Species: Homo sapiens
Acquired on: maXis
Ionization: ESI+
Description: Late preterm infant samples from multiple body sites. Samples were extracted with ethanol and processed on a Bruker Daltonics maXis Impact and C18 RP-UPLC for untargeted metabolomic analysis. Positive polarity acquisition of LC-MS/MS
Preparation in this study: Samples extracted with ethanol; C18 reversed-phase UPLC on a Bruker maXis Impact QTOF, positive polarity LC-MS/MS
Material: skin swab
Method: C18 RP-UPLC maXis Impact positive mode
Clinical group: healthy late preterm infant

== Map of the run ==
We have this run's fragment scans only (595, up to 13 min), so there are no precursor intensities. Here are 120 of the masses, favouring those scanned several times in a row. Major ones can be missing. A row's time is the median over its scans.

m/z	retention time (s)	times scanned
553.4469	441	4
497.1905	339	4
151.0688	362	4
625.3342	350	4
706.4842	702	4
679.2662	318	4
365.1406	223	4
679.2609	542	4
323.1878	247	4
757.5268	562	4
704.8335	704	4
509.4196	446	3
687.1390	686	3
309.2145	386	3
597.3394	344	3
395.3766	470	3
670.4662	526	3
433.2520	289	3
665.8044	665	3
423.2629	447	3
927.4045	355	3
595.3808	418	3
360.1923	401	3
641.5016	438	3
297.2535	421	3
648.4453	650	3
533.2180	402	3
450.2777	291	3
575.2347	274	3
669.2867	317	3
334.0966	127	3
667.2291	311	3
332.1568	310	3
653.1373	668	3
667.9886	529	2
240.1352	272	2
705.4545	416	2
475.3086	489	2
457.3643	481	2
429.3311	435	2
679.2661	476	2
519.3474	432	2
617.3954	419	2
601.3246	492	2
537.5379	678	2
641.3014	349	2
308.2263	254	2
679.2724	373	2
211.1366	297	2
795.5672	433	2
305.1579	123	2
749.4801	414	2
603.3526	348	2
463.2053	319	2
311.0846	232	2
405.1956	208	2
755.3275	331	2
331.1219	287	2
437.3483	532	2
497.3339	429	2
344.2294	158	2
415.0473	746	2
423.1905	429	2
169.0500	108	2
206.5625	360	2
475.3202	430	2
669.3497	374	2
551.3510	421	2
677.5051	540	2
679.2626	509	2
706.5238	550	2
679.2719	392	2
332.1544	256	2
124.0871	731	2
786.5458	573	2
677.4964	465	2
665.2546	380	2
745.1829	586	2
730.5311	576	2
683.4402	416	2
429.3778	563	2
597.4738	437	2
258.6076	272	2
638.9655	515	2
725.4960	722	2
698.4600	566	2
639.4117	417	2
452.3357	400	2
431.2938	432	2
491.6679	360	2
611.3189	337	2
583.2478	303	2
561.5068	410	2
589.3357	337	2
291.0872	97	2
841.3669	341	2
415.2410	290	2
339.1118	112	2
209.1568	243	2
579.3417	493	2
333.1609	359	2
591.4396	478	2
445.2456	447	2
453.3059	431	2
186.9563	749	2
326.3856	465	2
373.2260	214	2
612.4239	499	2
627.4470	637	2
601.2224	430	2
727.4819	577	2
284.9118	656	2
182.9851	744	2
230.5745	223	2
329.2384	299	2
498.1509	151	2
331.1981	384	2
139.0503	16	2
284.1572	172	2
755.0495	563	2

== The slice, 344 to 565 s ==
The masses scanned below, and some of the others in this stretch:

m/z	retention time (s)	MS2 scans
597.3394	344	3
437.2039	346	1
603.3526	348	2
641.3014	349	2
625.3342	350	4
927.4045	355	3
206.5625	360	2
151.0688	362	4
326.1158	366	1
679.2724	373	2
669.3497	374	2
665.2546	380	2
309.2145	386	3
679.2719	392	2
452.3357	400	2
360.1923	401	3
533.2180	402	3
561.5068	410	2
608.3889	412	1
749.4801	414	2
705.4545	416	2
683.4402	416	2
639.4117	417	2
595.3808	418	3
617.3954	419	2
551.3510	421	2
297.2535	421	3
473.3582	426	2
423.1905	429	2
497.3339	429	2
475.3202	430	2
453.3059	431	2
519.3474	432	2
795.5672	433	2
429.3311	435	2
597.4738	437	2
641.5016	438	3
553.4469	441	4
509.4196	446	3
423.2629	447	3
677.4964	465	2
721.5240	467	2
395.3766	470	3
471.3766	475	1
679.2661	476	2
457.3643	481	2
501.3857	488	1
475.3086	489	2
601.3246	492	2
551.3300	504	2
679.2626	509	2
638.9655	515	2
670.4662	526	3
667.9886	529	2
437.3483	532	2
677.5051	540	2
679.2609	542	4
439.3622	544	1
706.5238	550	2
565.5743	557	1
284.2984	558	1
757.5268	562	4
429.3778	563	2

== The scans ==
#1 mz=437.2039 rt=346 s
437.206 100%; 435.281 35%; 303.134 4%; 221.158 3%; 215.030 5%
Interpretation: Ion formula C23H30N2NaO5+; adduct and structure open. Another ion of the same compound would help confirm this.

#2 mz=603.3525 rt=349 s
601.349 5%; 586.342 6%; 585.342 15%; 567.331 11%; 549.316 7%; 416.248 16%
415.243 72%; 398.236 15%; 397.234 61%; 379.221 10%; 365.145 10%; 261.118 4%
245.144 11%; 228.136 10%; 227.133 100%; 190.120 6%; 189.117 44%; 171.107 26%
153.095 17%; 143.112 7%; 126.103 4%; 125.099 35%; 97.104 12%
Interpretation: Mass differences fit H2O to 585.342, 2 H2O to 567.331.

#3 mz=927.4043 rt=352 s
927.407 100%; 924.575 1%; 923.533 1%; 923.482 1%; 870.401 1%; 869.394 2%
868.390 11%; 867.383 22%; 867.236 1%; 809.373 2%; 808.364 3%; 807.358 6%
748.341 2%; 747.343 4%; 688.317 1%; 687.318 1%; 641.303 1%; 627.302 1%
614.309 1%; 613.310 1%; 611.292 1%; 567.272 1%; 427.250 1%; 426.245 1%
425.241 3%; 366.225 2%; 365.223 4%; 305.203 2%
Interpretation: Mass differences fit C2H4O2 to 867.383, C6H12O6 to 747.343.

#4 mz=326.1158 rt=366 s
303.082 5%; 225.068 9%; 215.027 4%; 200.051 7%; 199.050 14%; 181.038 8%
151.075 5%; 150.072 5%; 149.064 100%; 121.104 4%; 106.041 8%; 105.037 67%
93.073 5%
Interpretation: Ranked ion formulas (unconfirmed): C14H20N3O4S+ 0.09.

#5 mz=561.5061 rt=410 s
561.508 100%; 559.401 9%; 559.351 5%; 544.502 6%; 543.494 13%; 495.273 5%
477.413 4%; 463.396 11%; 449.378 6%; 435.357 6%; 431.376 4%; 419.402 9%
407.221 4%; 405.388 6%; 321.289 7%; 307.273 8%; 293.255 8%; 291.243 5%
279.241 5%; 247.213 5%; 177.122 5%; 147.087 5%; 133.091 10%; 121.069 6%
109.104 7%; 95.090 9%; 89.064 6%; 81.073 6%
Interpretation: Mass differences fit H2O to 543.494.

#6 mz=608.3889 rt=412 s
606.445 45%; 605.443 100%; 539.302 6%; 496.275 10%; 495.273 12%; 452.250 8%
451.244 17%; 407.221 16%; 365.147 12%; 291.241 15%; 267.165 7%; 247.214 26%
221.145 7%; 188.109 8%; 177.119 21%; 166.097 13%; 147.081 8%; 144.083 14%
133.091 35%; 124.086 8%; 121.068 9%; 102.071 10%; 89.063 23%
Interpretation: Ion formula probably C26H58NO14+. This scan alone may not settle the call.

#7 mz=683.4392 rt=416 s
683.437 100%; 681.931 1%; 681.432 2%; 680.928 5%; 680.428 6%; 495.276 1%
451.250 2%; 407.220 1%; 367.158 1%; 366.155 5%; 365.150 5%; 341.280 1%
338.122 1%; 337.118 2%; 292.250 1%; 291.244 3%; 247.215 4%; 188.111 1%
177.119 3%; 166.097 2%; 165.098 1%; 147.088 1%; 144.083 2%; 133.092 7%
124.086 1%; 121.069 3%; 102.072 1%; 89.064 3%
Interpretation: Ion formula probably C35H64NaO11+. This scan alone may not settle the call.

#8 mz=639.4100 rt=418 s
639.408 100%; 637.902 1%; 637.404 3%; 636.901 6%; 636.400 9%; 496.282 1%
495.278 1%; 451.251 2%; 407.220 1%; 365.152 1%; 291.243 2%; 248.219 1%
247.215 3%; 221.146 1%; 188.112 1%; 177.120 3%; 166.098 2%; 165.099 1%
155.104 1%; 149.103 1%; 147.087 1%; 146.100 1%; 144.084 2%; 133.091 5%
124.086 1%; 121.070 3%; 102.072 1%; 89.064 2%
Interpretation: Ion formula probably C33H60NaO10+. This scan alone may not settle the call.

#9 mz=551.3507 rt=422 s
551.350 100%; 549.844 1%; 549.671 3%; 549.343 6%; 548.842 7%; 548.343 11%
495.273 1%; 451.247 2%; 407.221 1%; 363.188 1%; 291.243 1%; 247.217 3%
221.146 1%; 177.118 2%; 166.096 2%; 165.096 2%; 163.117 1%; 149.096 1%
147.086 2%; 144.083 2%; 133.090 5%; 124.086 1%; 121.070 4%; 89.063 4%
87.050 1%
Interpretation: Ion formula probably C29H52NaO8+. Another ion of the same compound would help confirm this.

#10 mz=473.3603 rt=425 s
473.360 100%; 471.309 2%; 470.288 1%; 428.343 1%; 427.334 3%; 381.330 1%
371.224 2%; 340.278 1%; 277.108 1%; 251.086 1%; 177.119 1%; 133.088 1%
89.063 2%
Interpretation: Ion formula probably C30H49O4+. This scan alone may not settle the call.

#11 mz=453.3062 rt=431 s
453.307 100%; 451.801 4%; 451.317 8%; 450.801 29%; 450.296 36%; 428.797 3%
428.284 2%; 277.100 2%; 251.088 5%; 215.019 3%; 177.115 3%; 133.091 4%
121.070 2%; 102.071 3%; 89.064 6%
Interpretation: Ion formula probably C22H45O9+. This spectrum alone may not be enough to confirm it.

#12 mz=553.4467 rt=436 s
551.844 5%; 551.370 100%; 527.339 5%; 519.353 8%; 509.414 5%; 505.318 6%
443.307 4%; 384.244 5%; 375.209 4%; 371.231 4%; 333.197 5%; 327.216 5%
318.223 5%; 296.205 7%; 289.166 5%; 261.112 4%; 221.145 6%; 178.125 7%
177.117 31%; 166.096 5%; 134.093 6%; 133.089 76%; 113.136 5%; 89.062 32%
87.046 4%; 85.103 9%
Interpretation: Ion formula probably C28H61N2O8+. Another ion of the same compound would help confirm this.

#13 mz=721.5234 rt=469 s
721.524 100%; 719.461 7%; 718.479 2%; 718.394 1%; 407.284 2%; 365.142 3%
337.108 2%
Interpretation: Ion formula probably C40H74NaO9+. Another ion of the same compound would help confirm this.

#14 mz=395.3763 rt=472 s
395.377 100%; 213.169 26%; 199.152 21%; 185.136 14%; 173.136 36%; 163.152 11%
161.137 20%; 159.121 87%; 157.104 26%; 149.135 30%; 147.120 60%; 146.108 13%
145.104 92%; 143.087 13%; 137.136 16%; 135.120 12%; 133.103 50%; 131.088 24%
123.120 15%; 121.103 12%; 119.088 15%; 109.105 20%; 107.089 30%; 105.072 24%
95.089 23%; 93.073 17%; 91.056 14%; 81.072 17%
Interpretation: Small ions: 121.103 C9H13+, 81.072 C6H9+.

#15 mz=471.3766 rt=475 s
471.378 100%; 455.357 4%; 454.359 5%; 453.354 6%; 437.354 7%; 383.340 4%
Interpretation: Ion formula probably C29H52NaO3+. Another ion of the same compound would help confirm this.

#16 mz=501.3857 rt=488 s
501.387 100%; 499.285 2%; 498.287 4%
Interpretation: Ion formula probably C30H54NaO4+. Another ion of the same compound would help confirm this.

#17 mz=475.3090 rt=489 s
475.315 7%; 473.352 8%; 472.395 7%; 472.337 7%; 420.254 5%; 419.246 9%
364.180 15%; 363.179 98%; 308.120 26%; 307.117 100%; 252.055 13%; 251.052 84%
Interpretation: Ranked ion formulas (unconfirmed): C28H43O6+ 0.12.

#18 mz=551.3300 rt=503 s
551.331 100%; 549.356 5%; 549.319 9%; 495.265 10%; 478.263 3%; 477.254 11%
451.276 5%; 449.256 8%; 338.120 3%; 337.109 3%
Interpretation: Ion formula probably C33H44FN2O4+. This scan alone may not settle the call. Confidence 0.73.
Possible structures for C33H43FN2O4 [M+H]+ (probability):
- Cc1nc2c(cc(C3CCC(C)(C)CC3)n2C)c(-c2cc(F)c3c(c2C)CCCO3)c1C(OC(C)(C)C)C(=O)O 27%
- none of these 73%
Peak formulas, by exact mass:
- 338.120: C20H17FNO3+
- 477.254: C29H34FN2O3+
- 495.265: C29H36FN2O4+
- 551.331: precursor

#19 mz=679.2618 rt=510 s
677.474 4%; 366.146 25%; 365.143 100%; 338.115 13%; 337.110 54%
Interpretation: Ranked ion formulas (unconfirmed): C33H43O15+ 0.41.

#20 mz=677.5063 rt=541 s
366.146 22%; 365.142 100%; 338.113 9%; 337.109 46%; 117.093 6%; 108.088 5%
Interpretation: Ion formula probably C37H70N2NaO7+. This scan alone may not settle the call.

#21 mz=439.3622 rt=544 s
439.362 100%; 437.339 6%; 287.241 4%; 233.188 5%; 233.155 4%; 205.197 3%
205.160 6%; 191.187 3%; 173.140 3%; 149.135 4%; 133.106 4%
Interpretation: Likely formula C30H46O2 ([M+H]+, ion C30H47O2+). This scan alone may not settle the call. Confidence 0.86.
Possible structures for C30H46O2 [M+H]+ (probability):
- Olean-12-ene-3,11-dione, CC1(C)CCC2(C)CCC3(C)C(=CC(=O)C4C5(C)CCC(=O)C(C)(C)C5CCC43C)C2C1 20%
- CC1CCC2(C)CCC3(C)C(=CC(=O)C4C5(C)CCC(=O)C(C)(C)C5CCC43C)C2C1C 9%
- CC1(CO)CCC2(C)CCC3(C)C(=CC(=O)C4C5(C)CC=CC(C)(C)C5CCC43C)C2C1 7%
- CC1CCC2(C)CCC3(C)C(=CCC4C5(C)C=C(O)C(=O)C(C)(C)C5CCC43C)C2C1C 3%
- none of these 61%
Peak formulas, by exact mass:
- 205.160: C14H21O+
- 205.197: C15H25+
- 233.155: C15H21O2+
- 233.188: C16H25O+
- 287.241: C20H31O+
- 439.362: precursor

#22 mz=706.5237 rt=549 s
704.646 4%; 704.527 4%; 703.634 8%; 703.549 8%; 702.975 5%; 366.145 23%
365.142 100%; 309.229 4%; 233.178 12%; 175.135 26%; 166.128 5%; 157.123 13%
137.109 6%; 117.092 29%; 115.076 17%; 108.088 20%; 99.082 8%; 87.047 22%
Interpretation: Small ions: 137.109 C8H13N2+, 99.082 C6H11O+.

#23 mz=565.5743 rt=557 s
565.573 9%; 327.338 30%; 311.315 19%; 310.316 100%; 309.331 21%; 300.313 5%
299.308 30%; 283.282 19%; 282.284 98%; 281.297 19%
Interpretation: Ion formula C36H73N2O2+; adduct and structure open. This scan alone may not settle the call. Some main peaks are unassigned, so the spectrum may be mixed.

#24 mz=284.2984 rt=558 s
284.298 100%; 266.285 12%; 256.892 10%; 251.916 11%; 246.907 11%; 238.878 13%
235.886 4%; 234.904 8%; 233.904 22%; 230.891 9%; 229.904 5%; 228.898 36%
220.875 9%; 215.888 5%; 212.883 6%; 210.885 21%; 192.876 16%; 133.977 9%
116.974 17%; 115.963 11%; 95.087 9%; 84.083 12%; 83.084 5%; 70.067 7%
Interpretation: Reads as inorganic or metal-containing ion. Confidence 0.80.

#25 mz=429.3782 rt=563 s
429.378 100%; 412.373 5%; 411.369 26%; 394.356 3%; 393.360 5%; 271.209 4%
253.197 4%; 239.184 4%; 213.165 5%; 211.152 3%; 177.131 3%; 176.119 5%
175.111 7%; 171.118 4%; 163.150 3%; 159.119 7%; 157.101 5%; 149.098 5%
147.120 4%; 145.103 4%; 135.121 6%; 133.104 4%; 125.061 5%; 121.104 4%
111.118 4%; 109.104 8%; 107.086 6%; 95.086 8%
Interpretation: Ion formula C29H49O2+; adduct and structure open.

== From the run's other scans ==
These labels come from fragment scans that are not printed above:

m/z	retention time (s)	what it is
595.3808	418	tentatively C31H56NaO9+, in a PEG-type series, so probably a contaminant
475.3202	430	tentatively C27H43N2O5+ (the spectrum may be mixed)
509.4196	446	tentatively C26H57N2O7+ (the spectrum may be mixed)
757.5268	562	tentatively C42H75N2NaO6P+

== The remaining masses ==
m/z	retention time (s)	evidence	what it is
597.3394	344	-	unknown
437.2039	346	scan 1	probably C23H30N2NaO5+
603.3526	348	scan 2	unknown
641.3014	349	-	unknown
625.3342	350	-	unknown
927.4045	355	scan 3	unknown
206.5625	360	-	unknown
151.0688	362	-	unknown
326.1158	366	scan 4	unknown
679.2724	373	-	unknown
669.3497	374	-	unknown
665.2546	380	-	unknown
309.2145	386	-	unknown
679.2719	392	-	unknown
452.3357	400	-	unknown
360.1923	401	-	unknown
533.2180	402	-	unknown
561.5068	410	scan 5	unknown
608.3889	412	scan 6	tentatively C26H58NO14+
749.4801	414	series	likely an ethoxylated polymer, in a series with steps of C2H4O
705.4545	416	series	likely an ethoxylated polymer, in a series with steps of C2H4O
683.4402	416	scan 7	tentatively C35H64NaO11+, in a PEG-type series, so probably a contaminant
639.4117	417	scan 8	tentatively C33H60NaO10+, in a PEG-type series, so probably a contaminant
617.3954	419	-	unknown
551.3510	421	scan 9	tentatively C29H52NaO8+, in a PEG-type series, so probably a contaminant
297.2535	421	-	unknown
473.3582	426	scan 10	tentatively C30H49O4+
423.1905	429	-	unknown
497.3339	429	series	likely an ethoxylated polymer, in a series with steps of C2H4O
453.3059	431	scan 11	tentatively C22H45O9+, in a PEG-type series, so probably a contaminant
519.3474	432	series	likely an ethoxylated polymer, in a series with steps of C2H4O
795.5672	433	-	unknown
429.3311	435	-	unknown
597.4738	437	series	likely an ethoxylated polymer, in a series with steps of C2H4O
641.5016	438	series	likely an ethoxylated polymer, in a series with steps of C2H4O
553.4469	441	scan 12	tentatively C28H61N2O8+
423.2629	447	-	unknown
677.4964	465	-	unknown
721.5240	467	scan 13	tentatively C40H74NaO9+
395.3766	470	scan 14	unknown
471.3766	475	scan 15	tentatively C29H52NaO3+
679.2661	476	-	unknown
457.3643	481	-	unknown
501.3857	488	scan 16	tentatively C30H54NaO4+
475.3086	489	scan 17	unknown
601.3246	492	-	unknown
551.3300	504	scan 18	tentatively C33H44FN2O4+
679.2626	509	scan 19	unknown
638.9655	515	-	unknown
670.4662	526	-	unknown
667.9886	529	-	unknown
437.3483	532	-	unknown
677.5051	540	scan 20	tentatively C37H70N2NaO7+
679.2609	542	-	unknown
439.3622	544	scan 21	probably C30H46O2 [M+H]+
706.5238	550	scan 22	unknown
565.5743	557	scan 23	probably C36H73N2O2+ (the spectrum may be mixed)
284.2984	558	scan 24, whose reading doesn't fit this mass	unknown
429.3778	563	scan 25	probably C29H49O2+